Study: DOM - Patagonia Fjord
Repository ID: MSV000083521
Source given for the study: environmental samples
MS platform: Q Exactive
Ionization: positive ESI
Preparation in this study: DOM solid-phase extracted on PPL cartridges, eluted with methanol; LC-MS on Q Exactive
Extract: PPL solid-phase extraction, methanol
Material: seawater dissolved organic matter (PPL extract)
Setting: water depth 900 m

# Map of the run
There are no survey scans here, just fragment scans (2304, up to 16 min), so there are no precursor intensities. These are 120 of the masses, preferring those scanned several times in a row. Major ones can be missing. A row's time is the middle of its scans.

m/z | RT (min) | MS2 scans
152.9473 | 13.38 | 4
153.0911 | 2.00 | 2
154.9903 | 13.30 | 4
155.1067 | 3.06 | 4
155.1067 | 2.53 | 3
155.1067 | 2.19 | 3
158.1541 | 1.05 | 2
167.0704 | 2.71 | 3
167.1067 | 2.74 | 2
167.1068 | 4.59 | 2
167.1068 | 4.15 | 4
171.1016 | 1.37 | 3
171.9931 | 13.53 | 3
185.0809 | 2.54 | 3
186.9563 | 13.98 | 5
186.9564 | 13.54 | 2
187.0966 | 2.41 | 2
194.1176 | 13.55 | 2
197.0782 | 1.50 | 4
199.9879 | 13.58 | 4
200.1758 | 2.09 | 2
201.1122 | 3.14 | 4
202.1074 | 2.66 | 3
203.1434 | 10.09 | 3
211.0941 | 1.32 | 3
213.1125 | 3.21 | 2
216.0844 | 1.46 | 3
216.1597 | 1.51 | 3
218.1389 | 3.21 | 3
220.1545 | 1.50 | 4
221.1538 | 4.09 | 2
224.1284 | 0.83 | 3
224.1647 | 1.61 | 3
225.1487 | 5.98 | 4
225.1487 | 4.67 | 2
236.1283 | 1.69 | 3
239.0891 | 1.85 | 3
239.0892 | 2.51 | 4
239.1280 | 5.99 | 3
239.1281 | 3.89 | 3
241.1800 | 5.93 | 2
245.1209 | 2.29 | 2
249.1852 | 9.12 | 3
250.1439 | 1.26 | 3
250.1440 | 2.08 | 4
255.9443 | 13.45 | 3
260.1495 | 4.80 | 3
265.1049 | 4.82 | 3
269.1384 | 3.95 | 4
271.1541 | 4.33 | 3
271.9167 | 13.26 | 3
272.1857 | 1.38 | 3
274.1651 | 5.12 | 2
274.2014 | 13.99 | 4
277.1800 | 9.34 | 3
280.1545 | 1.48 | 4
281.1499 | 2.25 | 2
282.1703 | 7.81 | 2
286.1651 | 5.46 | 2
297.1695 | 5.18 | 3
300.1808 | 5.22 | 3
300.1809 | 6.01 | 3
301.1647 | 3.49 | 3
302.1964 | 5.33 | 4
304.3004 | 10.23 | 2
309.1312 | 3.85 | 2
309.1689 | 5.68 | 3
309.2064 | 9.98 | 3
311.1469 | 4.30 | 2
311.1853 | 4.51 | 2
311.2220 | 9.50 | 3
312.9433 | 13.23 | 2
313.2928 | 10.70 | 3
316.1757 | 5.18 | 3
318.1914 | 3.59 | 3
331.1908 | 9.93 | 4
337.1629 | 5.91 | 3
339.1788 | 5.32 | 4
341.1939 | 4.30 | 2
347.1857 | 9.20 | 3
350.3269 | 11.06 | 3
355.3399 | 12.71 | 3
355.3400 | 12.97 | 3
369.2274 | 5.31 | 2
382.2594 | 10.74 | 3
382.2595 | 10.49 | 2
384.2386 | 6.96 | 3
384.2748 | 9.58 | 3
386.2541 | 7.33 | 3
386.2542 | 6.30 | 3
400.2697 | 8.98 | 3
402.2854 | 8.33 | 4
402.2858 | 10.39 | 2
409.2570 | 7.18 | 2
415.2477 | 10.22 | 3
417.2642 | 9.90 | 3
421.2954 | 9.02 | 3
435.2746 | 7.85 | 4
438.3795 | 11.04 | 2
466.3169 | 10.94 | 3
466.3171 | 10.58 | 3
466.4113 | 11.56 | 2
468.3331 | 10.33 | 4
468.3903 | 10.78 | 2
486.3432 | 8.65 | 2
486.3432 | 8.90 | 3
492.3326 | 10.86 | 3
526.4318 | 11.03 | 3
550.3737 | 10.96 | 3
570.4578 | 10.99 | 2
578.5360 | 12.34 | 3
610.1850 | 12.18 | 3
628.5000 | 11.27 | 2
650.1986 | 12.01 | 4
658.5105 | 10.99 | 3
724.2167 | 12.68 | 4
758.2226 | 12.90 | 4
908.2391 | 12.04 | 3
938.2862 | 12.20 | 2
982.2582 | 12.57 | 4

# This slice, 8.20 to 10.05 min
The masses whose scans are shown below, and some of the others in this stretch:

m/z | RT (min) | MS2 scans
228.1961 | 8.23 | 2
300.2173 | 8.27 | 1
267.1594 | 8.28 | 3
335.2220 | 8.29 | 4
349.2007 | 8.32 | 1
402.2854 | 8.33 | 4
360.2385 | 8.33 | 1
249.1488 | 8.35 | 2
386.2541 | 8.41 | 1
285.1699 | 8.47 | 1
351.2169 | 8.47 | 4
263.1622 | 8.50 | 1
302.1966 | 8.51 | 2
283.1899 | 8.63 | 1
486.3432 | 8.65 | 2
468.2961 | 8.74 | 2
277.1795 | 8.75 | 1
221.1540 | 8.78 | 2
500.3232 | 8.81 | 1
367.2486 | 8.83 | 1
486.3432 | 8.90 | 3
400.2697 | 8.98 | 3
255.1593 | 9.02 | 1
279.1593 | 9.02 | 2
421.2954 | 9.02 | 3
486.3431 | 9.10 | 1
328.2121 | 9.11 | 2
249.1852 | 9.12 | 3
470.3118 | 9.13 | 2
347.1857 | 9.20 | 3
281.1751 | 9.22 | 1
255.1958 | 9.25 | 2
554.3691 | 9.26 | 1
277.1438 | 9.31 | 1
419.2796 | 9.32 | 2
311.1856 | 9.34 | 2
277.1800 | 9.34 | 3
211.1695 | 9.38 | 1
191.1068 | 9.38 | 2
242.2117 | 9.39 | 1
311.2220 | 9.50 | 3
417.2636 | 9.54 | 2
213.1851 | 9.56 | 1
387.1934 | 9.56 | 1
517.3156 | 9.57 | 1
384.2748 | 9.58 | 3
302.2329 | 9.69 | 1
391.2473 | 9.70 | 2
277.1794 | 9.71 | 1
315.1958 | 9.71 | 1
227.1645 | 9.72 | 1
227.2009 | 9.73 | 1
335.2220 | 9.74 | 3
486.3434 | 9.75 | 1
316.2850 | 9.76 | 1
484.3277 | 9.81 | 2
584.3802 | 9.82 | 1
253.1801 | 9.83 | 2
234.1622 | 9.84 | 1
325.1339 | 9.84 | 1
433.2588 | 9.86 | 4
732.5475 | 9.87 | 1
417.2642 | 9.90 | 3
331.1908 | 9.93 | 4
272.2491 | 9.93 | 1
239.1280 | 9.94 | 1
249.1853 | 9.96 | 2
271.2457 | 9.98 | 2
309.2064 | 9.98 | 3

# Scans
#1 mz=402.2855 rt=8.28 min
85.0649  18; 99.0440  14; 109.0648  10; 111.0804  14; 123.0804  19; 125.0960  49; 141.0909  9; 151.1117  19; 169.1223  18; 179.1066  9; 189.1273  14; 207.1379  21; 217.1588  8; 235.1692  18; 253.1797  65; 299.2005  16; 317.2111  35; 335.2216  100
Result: Likely formula C21H36O6 ([M+NH4]+, ion C21H40NO6+).
Peak formulas, by exact mass: 335.2216: C20H31O4+; 317.2111: C20H29O3+; 299.2005: C20H27O2+; 253.1797: C15H25O3+; 217.1588: C15H21O+; 207.1379: C13H19O2+; 189.1273: C13H17O+; 179.1066: C11H15O2+; 169.1223: C10H17O2+; 151.1117: C10H15O+; 141.0909: C8H13O2+; 111.0804: C7H11O+; 109.0648: C7H9O+; 99.0440: C5H7O2+; 85.0649: C5H9O+

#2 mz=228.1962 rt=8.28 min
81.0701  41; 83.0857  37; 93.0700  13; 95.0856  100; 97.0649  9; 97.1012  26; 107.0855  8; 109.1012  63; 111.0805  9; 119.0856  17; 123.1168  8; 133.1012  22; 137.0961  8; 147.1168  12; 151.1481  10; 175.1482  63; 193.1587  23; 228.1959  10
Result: Ion formula C13H26NO2+; adduct and structure open. Likely class: Fatty Acyls.
Peak formulas, by exact mass: 228.1959: C13H26NO2+ (precursor); 193.1587: C13H21O+ (loss of H2O + NH3); 175.1482: C13H19+ (loss of 2 H2O + NH3); 151.1481: C11H19+ (loss of C2H7NO2); 147.1168: C11H15+; 123.1168: C9H15+; 119.0856: C9H11+; 111.0805: C7H11O+; 109.1012: C8H13+; 107.0855: C8H11+; 97.1012: C7H13+; 97.0649: C6H9O+; 95.0856: C7H11+; 93.0700: C7H9+; 83.0857: C6H11+; 81.0701: C6H9+

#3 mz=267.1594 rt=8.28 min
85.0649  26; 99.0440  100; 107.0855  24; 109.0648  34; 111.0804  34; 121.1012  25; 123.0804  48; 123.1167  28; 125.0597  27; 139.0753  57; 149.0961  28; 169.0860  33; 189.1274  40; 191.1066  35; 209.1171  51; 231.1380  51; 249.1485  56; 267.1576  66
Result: Ion formula C15H23O4+; adduct and structure open.
Peak formulas, by exact mass: 267.1576: C15H23O4+ (precursor); 249.1485: C15H21O3+ (loss of H2O); 231.1380: C15H19O2+ (loss of 2 H2O); 209.1171: C12H17O3+ (loss of C3H6O); 191.1066: C12H15O2+ (loss of C3H8O2); 189.1274: C13H17O+ (loss of C2H6O3); 169.0860: C9H13O3+ (loss of C6H10O); 139.0753: C8H11O2+; 125.0597: C7H9O2+; 123.1167: C9H15+; 111.0804: C7H11O+; 109.0648: C7H9O+; 107.0855: C8H11+; 99.0440: C5H7O2+; 85.0649: C5H9O+

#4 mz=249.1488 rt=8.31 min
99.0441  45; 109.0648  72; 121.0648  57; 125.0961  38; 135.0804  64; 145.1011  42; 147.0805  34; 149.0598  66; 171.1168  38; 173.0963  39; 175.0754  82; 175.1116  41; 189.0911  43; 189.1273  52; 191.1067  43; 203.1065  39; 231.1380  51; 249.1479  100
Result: Ion formula C15H21O3+; adduct and structure open.
Peak formulas, by exact mass: 249.1479: C15H21O3+ (precursor); 231.1380: C15H19O2+ (loss of H2O); 203.1065: C13H15O2+ (loss of C2H6O); 191.1067: C12H15O2+ (loss of C3H6O); 189.1273: C13H17O+ (loss of C2H4O2); 189.0911: C12H13O2+ (loss of C3H8O); 175.1116: C12H15O+ (loss of C3H6O2); 175.0754: C11H11O2+ (loss of C4H10O); 173.0963: C12H13O+ (loss of C3H8O2); 171.1168: C13H15+ (loss of C2H6O3); 149.0598: C9H9O2+; 147.0805: C10H11O+; 109.0648: C7H9O+; 99.0441: C5H7O2+

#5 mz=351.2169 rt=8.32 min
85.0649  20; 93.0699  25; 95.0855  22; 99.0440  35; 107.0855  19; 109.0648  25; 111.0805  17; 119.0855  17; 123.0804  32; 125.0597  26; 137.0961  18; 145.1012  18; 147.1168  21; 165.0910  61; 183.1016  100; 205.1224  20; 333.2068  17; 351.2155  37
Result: Ion formula C20H31O5+; adduct and structure open.
Peak formulas, by exact mass: 351.2155: C20H31O5+ (precursor); 333.2068: C20H29O4+ (loss of H2O); 205.1224: C13H17O2+; 183.1016: C10H15O3+; 165.0910: C10H13O2+; 147.1168: C11H15+; 137.0961: C9H13O+; 125.0597: C7H9O2+; 119.0855: C9H11+; 111.0805: C7H11O+; 109.0648: C7H9O+; 107.0855: C8H11+; 99.0440: C5H7O2+; 95.0855: C7H11+; 93.0699: C7H9+; 85.0649: C5H9O+

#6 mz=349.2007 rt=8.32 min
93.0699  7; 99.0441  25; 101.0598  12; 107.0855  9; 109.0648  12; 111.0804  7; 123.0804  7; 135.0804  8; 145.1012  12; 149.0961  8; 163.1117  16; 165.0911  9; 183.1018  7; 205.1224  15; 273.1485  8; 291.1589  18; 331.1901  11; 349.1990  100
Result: Ion formula C20H29O5+; adduct and structure open.
Peak formulas, by exact mass: 349.1990: C20H29O5+ (precursor); 331.1901: C20H27O4+ (loss of H2O); 291.1589: C17H23O4+ (loss of C3H6O); 273.1485: C17H21O3+ (loss of C3H8O2); 205.1224: C13H17O2+; 183.1018: C10H15O3+; 165.0911: C10H13O2+; 163.1117: C11H15O+; 111.0804: C7H11O+; 109.0648: C7H9O+; 107.0855: C8H11+; 101.0598: C5H9O2+; 99.0441: C5H7O2+; 93.0699: C7H9+

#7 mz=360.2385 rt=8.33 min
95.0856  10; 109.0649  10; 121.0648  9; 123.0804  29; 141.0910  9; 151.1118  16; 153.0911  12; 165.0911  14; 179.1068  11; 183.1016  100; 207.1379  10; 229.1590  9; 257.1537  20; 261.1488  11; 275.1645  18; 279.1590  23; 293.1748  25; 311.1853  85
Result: Likely formula C18H30O6 ([M+NH4]+, ion C18H34NO6+).
Peak formulas, by exact mass: 311.1853: C17H27O5+; 293.1748: C17H25O4+; 279.1590: C16H23O4+; 275.1645: C17H23O3+; 261.1488: C16H21O3+; 257.1537: C17H21O2+; 229.1590: C16H21O+; 183.1016: C10H15O3+; 179.1068: C11H15O2+; 165.0911: C10H13O2+; 153.0911: C9H13O2+; 151.1118: C10H15O+; 141.0910: C8H13O2+; 109.0649: C7H9O+; 95.0856: C7H11+

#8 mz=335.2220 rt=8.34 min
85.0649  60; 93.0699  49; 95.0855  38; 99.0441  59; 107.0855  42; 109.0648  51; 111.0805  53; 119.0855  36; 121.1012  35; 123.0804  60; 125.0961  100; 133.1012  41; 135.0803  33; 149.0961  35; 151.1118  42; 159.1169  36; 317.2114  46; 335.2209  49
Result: Ion formula C20H31O4+; adduct and structure open.
Peak formulas, by exact mass: 335.2209: C20H31O4+ (precursor); 317.2114: C20H29O3+ (loss of H2O); 159.1169: C12H15+; 151.1118: C10H15O+; 119.0855: C9H11+; 111.0805: C7H11O+; 109.0648: C7H9O+; 107.0855: C8H11+; 99.0441: C5H7O2+; 95.0855: C7H11+; 93.0699: C7H9+; 85.0649: C5H9O+

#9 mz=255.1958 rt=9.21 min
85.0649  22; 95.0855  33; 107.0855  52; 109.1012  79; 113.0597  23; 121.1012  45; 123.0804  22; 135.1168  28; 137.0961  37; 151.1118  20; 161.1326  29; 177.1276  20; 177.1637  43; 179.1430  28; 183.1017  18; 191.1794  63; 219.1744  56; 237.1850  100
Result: Ion formula C15H27O3+; adduct and structure open.
Peak formulas, by exact mass: 237.1850: C15H25O2+ (loss of H2O); 219.1744: C15H23O+ (loss of 2 H2O); 191.1794: C14H23+ (loss of CH2O2 + H2O); 183.1017: C10H15O3+ (loss of C5H12); 179.1430: C12H19O+ (loss of C3H8O2); 177.1637: C13H21+ (loss of C2H6O3); 177.1276: C12H17O+; 161.1326: C12H17+; 151.1118: C10H15O+; 137.0961: C9H13O+; 135.1168: C10H15+; 113.0597: C6H9O2+; 109.1012: C8H13+; 107.0855: C8H11+; 95.0855: C7H11+; 85.0649: C5H9O+

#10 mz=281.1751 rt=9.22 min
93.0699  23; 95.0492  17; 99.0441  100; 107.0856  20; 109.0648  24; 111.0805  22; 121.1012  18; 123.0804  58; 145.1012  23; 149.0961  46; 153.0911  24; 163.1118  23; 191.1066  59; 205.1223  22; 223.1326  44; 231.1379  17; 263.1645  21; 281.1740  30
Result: Ion formula C16H25O4+; adduct and structure open.
Peak formulas, by exact mass: 281.1740: C16H25O4+ (precursor); 263.1645: C16H23O3+ (loss of H2O); 231.1379: C15H19O2+; 223.1326: C13H19O3+ (loss of C3H6O); 205.1223: C13H17O2+ (loss of C3H8O2); 191.1066: C12H15O2+ (loss of C4H10O2); 163.1118: C11H15O+; 153.0911: C9H13O2+; 111.0805: C7H11O+; 109.0648: C7H9O+; 107.0856: C8H11+; 99.0441: C5H7O2+; 95.0492: C6H7O+; 93.0699: C7H9+

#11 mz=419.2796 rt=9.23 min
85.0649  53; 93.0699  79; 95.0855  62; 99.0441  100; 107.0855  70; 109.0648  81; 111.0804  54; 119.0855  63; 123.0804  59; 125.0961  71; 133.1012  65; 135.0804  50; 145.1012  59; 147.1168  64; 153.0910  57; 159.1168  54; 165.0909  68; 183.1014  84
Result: Ion formula C25H39O5+; adduct and structure open.
Peak formulas, by exact mass: 183.1014: C10H15O3+; 165.0909: C10H13O2+; 159.1168: C12H15+; 153.0910: C9H13O2+; 147.1168: C11H15+; 119.0855: C9H11+; 111.0804: C7H11O+; 109.0648: C7H9O+; 107.0855: C8H11+; 99.0441: C5H7O2+; 95.0855: C7H11+; 93.0699: C7H9+; 85.0649: C5H9O+

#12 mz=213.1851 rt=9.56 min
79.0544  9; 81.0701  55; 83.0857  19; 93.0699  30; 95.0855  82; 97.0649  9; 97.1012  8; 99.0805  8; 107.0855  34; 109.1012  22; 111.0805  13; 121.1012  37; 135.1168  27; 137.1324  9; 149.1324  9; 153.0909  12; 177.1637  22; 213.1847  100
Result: Likely formula C13H24O2 ([M+H]+, ion C13H25O2+).
Peak formulas, by exact mass: 213.1847: C13H25O2+ (precursor); 177.1637: C13H21+ (loss of 2 H2O); 149.1324: C11H17+; 137.1324: C10H17+ (loss of C3H8O2); 135.1168: C10H15+; 111.0805: C7H11O+; 109.1012: C8H13+; 107.0855: C8H11+; 99.0805: C6H11O+; 97.1012: C7H13+; 97.0649: C6H9O+; 95.0855: C7H11+; 93.0699: C7H9+; 83.0857: C6H11+; 81.0701: C6H9+; 79.0544: C6H7+

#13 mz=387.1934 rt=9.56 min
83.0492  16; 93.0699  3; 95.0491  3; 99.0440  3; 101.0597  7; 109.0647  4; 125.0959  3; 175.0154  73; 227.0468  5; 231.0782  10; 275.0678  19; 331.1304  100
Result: Best ion formula, uncertain: C21H27N2O5+.

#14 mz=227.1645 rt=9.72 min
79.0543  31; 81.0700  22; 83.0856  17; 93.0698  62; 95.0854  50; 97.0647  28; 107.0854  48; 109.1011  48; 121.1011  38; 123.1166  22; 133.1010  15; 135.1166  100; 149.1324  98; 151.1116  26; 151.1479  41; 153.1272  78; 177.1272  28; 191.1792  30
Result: [M+H]+ of C13H22O3; a weak lead is Methyl dihydrojasmonate, CCCCCC1C(=O)CCC1CC(=O)OC or something close to it.
Peak formulas, by exact mass: 177.1272: C12H17O+; 153.1272: C10H17O+ (loss of C3H6O2); 151.1479: C11H19+ (loss of C2H4O3); 151.1116: C10H15O+ (loss of C3H8O2); 149.1324: C11H17+ (loss of C2H6O3); 135.1166: C10H15+ (loss of C3H8O3); 123.1166: C9H15+; 109.1011: C8H13+; 107.0854: C8H11+; 97.0647: C6H9O+; 95.0854: C7H11+; 93.0698: C7H9+; 83.0856: C6H11+; 81.0700: C6H9+; 79.0543: C6H7+
Ranked candidates for C13H22O3 [M+H]+: 44% Methyl dihydrojasmonate, CCCCCC1C(=O)CCC1CC(=O)OC; 56% something else

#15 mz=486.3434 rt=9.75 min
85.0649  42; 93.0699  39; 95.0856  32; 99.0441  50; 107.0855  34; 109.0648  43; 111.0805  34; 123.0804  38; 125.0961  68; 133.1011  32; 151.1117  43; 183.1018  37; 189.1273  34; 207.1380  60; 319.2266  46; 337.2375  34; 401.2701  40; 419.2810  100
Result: Likely formula C26H44O7 ([M+NH4]+, ion C26H48NO7+).
Peak formulas, by exact mass: 401.2701: C25H37O4+; 337.2375: C20H33O4+; 207.1380: C13H19O2+; 189.1273: C13H17O+; 183.1018: C10H15O3+; 151.1117: C10H15O+; 111.0805: C7H11O+; 109.0648: C7H9O+; 107.0855: C8H11+; 99.0441: C5H7O2+; 95.0856: C7H11+; 93.0699: C7H9+; 85.0649: C5H9O+

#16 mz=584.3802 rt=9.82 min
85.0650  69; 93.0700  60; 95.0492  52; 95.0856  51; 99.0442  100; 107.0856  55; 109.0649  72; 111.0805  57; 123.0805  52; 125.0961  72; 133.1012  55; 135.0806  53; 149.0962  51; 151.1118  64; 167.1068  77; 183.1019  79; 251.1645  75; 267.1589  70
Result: Best ion formula, uncertain: C31H54NO9+.
Peak formulas, by exact mass: 267.1589: C15H23O4+; 251.1645: C15H23O3+; 183.1019: C10H15O3+; 167.1068: C10H15O2+; 151.1118: C10H15O+; 111.0805: C7H11O+; 109.0649: C7H9O+; 107.0856: C8H11+; 99.0442: C5H7O2+; 95.0856: C7H11+; 95.0492: C6H7O+; 93.0700: C7H9+; 85.0650: C5H9O+

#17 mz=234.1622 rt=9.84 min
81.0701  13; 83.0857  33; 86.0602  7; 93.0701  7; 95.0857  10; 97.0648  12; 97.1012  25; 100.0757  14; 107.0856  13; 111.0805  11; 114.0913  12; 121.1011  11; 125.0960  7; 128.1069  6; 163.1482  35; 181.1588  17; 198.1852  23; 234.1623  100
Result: Best ion formula, uncertain: C12H25ClNO+.
Peak formulas, by exact mass: 234.1623: C12H25ClNO+ (precursor); 198.1852: C12H24NO+ (loss of HCl); 128.1069: C7H14NO+; 114.0913: C6H12NO+; 111.0805: C7H11O+; 107.0856: C8H11+; 100.0757: C5H10NO+; 97.1012: C7H13+; 97.0648: C6H9O+; 95.0857: C7H11+; 93.0701: C7H9+; 86.0602: C4H8NO+; 83.0857: C6H11+; 81.0701: C6H9+

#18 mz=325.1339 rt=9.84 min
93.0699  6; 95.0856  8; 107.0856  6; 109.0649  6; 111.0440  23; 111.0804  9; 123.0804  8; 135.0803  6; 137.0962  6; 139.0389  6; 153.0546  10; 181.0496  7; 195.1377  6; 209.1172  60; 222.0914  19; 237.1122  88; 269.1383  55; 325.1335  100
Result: By mass alone: 111.0804 C7H11O+, 111.0440 C6H7O2+, 109.0649 C7H9O+, 107.0856 C8H11+, 95.0856 C7H11+, 93.0699 C7H9+. No formula scored well. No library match.

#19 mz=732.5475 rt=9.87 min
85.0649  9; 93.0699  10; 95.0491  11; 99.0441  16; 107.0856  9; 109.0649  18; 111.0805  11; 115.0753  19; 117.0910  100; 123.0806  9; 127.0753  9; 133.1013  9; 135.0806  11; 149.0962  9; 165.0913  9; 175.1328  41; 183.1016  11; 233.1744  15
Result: [M+NH4]+ of C36H74O13; best candidate, uncertain: PPG (12), CC(O)COC(C)COC(C)COC(C)COC(C)COC(C)COC(C)COC(C)COC(C)COC(C)COC(C)COC(C)CO. A better scan would help confirm this.
Peak formulas, by exact mass: 233.1744: C12H25O4+; 183.1016: C10H15O3+; 175.1328: C9H19O3+; 165.0913: C10H13O2+; 127.0753: C7H11O2+; 117.0910: C6H13O2+; 115.0753: C6H11O2+; 111.0805: C7H11O+; 109.0649: C7H9O+; 107.0856: C8H11+; 99.0441: C5H7O2+; 95.0491: C6H7O+; 93.0699: C7H9+; 85.0649: C5H9O+
Ranked candidates for C36H74O13 [M+NH4]+: 63% PPG (12), CC(O)COC(C)COC(C)COC(C)COC(C)COC(C)COC(C)COC(C)COC(C)COC(C)COC(C)COC(C)CO; 4% OCCCOCCCOCCCOCCCOCCCOCCCOCCCOCCCOCCCOCCCOCCCOCCCO; 33% something else

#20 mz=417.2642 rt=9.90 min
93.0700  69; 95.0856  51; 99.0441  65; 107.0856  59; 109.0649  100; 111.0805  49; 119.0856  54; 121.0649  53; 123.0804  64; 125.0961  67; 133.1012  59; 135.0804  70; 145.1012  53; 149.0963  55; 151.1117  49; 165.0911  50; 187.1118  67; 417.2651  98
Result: Ion formula C25H37O5+; adduct and structure open.
Peak formulas, by exact mass: 417.2651: C25H37O5+ (precursor); 187.1118: C13H15O+; 165.0911: C10H13O2+; 151.1117: C10H15O+; 119.0856: C9H11+; 111.0805: C7H11O+; 109.0649: C7H9O+; 107.0856: C8H11+; 99.0441: C5H7O2+; 95.0856: C7H11+; 93.0700: C7H9+

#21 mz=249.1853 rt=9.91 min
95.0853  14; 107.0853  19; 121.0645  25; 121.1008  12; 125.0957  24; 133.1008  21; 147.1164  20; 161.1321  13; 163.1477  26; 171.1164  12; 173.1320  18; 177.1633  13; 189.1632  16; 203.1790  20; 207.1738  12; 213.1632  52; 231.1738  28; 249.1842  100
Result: Ion formula C16H25O2+; adduct and structure open.
Peak formulas, by exact mass: 249.1842: C16H25O2+ (precursor); 231.1738: C16H23O+ (loss of H2O); 213.1632: C16H21+ (loss of 2 H2O); 207.1738: C14H23O+ (loss of C2H2O); 203.1790: C15H23+ (loss of CH2O2); 189.1632: C14H21+ (loss of C2H4O2); 177.1633: C13H21+ (loss of C3H4O2); 173.1320: C13H17+ (loss of C3H8O2); 171.1164: C13H15+; 163.1477: C12H19+ (loss of C4H6O2); 161.1321: C12H17+ (loss of C4H8O2); 147.1164: C11H15+; 107.0853: C8H11+; 95.0853: C7H11+

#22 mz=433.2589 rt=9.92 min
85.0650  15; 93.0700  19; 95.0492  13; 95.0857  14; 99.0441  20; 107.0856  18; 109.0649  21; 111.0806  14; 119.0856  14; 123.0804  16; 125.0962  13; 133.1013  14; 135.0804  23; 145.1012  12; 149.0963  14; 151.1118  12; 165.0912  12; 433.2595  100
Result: Ion formula C25H37O6+; adduct and structure open.
Peak formulas, by exact mass: 433.2595: C25H37O6+ (precursor); 165.0912: C10H13O2+; 151.1118: C10H15O+; 119.0856: C9H11+; 111.0806: C7H11O+; 109.0649: C7H9O+; 107.0856: C8H11+; 99.0441: C5H7O2+; 95.0857: C7H11+; 95.0492: C6H7O+; 93.0700: C7H9+; 85.0650: C5H9O+

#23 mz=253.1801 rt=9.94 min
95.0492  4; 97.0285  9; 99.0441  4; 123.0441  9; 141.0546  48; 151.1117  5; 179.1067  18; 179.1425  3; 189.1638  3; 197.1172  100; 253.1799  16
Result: Likely formula C15H24O3 ([M+H]+, ion C15H25O3+).
Peak formulas, by exact mass: 253.1799: C15H25O3+ (precursor); 197.1172: C11H17O3+ (loss of C4H8); 179.1067: C11H15O2+ (loss of C4H10O); 151.1117: C10H15O+; 141.0546: C7H9O3+; 123.0441: C7H7O2+; 97.0285: C5H5O2+

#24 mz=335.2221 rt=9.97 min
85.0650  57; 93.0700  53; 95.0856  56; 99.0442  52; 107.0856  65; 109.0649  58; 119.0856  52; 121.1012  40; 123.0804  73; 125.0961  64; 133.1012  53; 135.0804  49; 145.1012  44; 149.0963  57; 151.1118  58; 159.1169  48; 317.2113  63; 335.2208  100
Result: Ion formula C20H31O4+; adduct and structure open.
Peak formulas, by exact mass: 335.2208: C20H31O4+ (precursor); 317.2113: C20H29O3+ (loss of H2O); 159.1169: C12H15+; 151.1118: C10H15O+; 119.0856: C9H11+; 109.0649: C7H9O+; 107.0856: C8H11+; 99.0442: C5H7O2+; 95.0856: C7H11+; 93.0700: C7H9+; 85.0650: C5H9O+

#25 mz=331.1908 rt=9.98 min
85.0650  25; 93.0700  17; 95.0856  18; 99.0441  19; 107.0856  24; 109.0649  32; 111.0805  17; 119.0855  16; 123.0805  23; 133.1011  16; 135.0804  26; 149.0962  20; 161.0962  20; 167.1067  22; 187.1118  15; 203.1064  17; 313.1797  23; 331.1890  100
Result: Ion formula C20H27O4+; adduct and structure open.
Peak formulas, by exact mass: 331.1890: C20H27O4+ (precursor); 313.1797: C20H25O3+ (loss of H2O); 203.1064: C13H15O2+; 187.1118: C13H15O+; 167.1067: C10H15O2+; 161.0962: C11H13O+; 119.0855: C9H11+; 111.0805: C7H11O+; 109.0649: C7H9O+; 107.0856: C8H11+; 99.0441: C5H7O2+; 95.0856: C7H11+; 93.0700: C7H9+; 85.0650: C5H9O+

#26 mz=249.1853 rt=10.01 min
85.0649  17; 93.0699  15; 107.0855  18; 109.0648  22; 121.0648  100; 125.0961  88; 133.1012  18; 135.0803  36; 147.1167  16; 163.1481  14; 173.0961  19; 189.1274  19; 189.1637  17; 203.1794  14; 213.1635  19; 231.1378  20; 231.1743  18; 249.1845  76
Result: Ion formula C16H25O2+; adduct and structure open.
Peak formulas, by exact mass: 249.1845: C16H25O2+ (precursor); 231.1743: C16H23O+ (loss of H2O); 213.1635: C16H21+ (loss of 2 H2O); 203.1794: C15H23+ (loss of CH2O2); 189.1637: C14H21+ (loss of C2H4O2); 189.1274: C13H17O+ (loss of C3H8O); 163.1481: C12H19+ (loss of C4H6O2); 147.1167: C11H15+; 109.0648: C7H9O+; 107.0855: C8H11+; 93.0699: C7H9+; 85.0649: C5H9O+

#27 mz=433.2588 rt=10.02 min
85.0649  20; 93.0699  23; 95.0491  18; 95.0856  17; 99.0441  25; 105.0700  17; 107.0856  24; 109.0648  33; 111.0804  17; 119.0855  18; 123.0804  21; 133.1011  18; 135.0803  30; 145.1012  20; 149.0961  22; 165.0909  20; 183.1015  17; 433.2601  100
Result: Ion formula C25H37O6+; adduct and structure open.
Peak formulas, by exact mass: 433.2601: C25H37O6+ (precursor); 183.1015: C10H15O3+; 165.0909: C10H13O2+; 119.0855: C9H11+; 111.0804: C7H11O+; 109.0648: C7H9O+; 107.0856: C8H11+; 105.0700: C8H9+; 99.0441: C5H7O2+; 95.0856: C7H11+; 95.0491: C6H7O+; 93.0699: C7H9+; 85.0649: C5H9O+

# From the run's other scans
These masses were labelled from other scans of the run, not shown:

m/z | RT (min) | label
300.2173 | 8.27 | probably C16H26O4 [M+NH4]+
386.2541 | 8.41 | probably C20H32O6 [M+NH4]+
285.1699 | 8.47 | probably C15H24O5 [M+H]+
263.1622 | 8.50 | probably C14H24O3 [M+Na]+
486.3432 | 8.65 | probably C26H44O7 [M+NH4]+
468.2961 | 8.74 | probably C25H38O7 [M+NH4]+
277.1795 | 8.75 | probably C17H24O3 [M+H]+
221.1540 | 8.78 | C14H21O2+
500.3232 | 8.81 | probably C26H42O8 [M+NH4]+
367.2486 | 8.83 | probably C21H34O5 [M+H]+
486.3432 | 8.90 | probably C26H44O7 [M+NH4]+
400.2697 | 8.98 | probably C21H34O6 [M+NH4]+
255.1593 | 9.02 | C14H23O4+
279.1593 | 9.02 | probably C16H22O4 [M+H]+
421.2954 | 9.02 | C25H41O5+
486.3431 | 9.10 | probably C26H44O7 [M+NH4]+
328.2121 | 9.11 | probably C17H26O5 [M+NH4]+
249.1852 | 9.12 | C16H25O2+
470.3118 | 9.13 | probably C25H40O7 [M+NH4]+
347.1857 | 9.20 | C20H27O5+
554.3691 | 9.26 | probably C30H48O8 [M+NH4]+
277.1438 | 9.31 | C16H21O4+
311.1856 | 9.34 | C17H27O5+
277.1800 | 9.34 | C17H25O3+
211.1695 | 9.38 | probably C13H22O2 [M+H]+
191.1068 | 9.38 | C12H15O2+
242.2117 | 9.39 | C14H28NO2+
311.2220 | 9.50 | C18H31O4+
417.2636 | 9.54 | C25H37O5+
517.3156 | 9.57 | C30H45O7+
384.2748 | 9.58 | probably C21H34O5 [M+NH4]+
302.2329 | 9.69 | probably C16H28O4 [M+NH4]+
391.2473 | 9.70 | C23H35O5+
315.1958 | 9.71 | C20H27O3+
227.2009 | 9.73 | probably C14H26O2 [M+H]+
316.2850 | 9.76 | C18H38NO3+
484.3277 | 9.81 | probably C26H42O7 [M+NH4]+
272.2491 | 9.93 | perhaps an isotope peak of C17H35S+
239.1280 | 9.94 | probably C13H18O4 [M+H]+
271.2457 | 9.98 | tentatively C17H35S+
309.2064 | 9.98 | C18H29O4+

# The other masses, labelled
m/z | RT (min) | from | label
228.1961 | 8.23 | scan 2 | C13H26NO2+
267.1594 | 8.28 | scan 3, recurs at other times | C15H23O4+ (perhaps background, or a peak's tail)
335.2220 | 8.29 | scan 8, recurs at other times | C20H31O4+ (perhaps background, or a peak's tail)
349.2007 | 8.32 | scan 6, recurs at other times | C20H29O5+ (perhaps background, or a peak's tail)
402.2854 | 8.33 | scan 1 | probably C21H36O6 [M+NH4]+
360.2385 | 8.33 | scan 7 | probably C18H30O6 [M+NH4]+
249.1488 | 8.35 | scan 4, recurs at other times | C15H21O3+ (perhaps background, or a peak's tail)
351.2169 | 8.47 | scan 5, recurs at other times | C20H31O5+ (perhaps background, or a peak's tail)
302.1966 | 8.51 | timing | probably [M+NH4]+ of the molecule that gives 285.1699 (C15H24O5)
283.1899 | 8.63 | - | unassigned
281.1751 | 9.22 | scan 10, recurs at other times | C16H25O4+ (perhaps background, or a peak's tail)
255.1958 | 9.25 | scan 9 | C15H27O3+
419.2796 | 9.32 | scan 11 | C25H39O5+
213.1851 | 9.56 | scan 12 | probably C13H24O2 [M+H]+
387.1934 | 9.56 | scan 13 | tentatively C21H27N2O5+
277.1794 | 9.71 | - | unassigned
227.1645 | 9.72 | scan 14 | tentatively Methyl dihydrojasmonate or an isomer, C13H22O3 [M+H]+
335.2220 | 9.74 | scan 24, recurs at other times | C20H31O4+ (perhaps background, or a peak's tail)
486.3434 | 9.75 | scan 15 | probably C26H44O7 [M+NH4]+
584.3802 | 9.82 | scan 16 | tentatively C31H54NO9+
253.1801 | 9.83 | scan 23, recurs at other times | probably C15H24O3 [M+H]+ (perhaps background, or a peak's tail)
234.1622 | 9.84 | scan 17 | tentatively C12H25ClNO+
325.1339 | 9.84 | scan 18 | unassigned
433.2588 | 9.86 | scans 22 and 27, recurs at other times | C25H37O6+ (perhaps background, or a peak's tail)
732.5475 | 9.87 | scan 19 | tentatively PPG (12), C36H74O13 [M+NH4]+, usually a lab contaminant
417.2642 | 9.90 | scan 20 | C25H37O5+
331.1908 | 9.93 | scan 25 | C20H27O4+
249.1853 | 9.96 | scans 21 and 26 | C16H25O2+

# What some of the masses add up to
- At 8.47 min, 2 masses probably come from one molecule, C15H24O5: 285.1699 [M+H]+ and 302.1966 [M+NH4]+.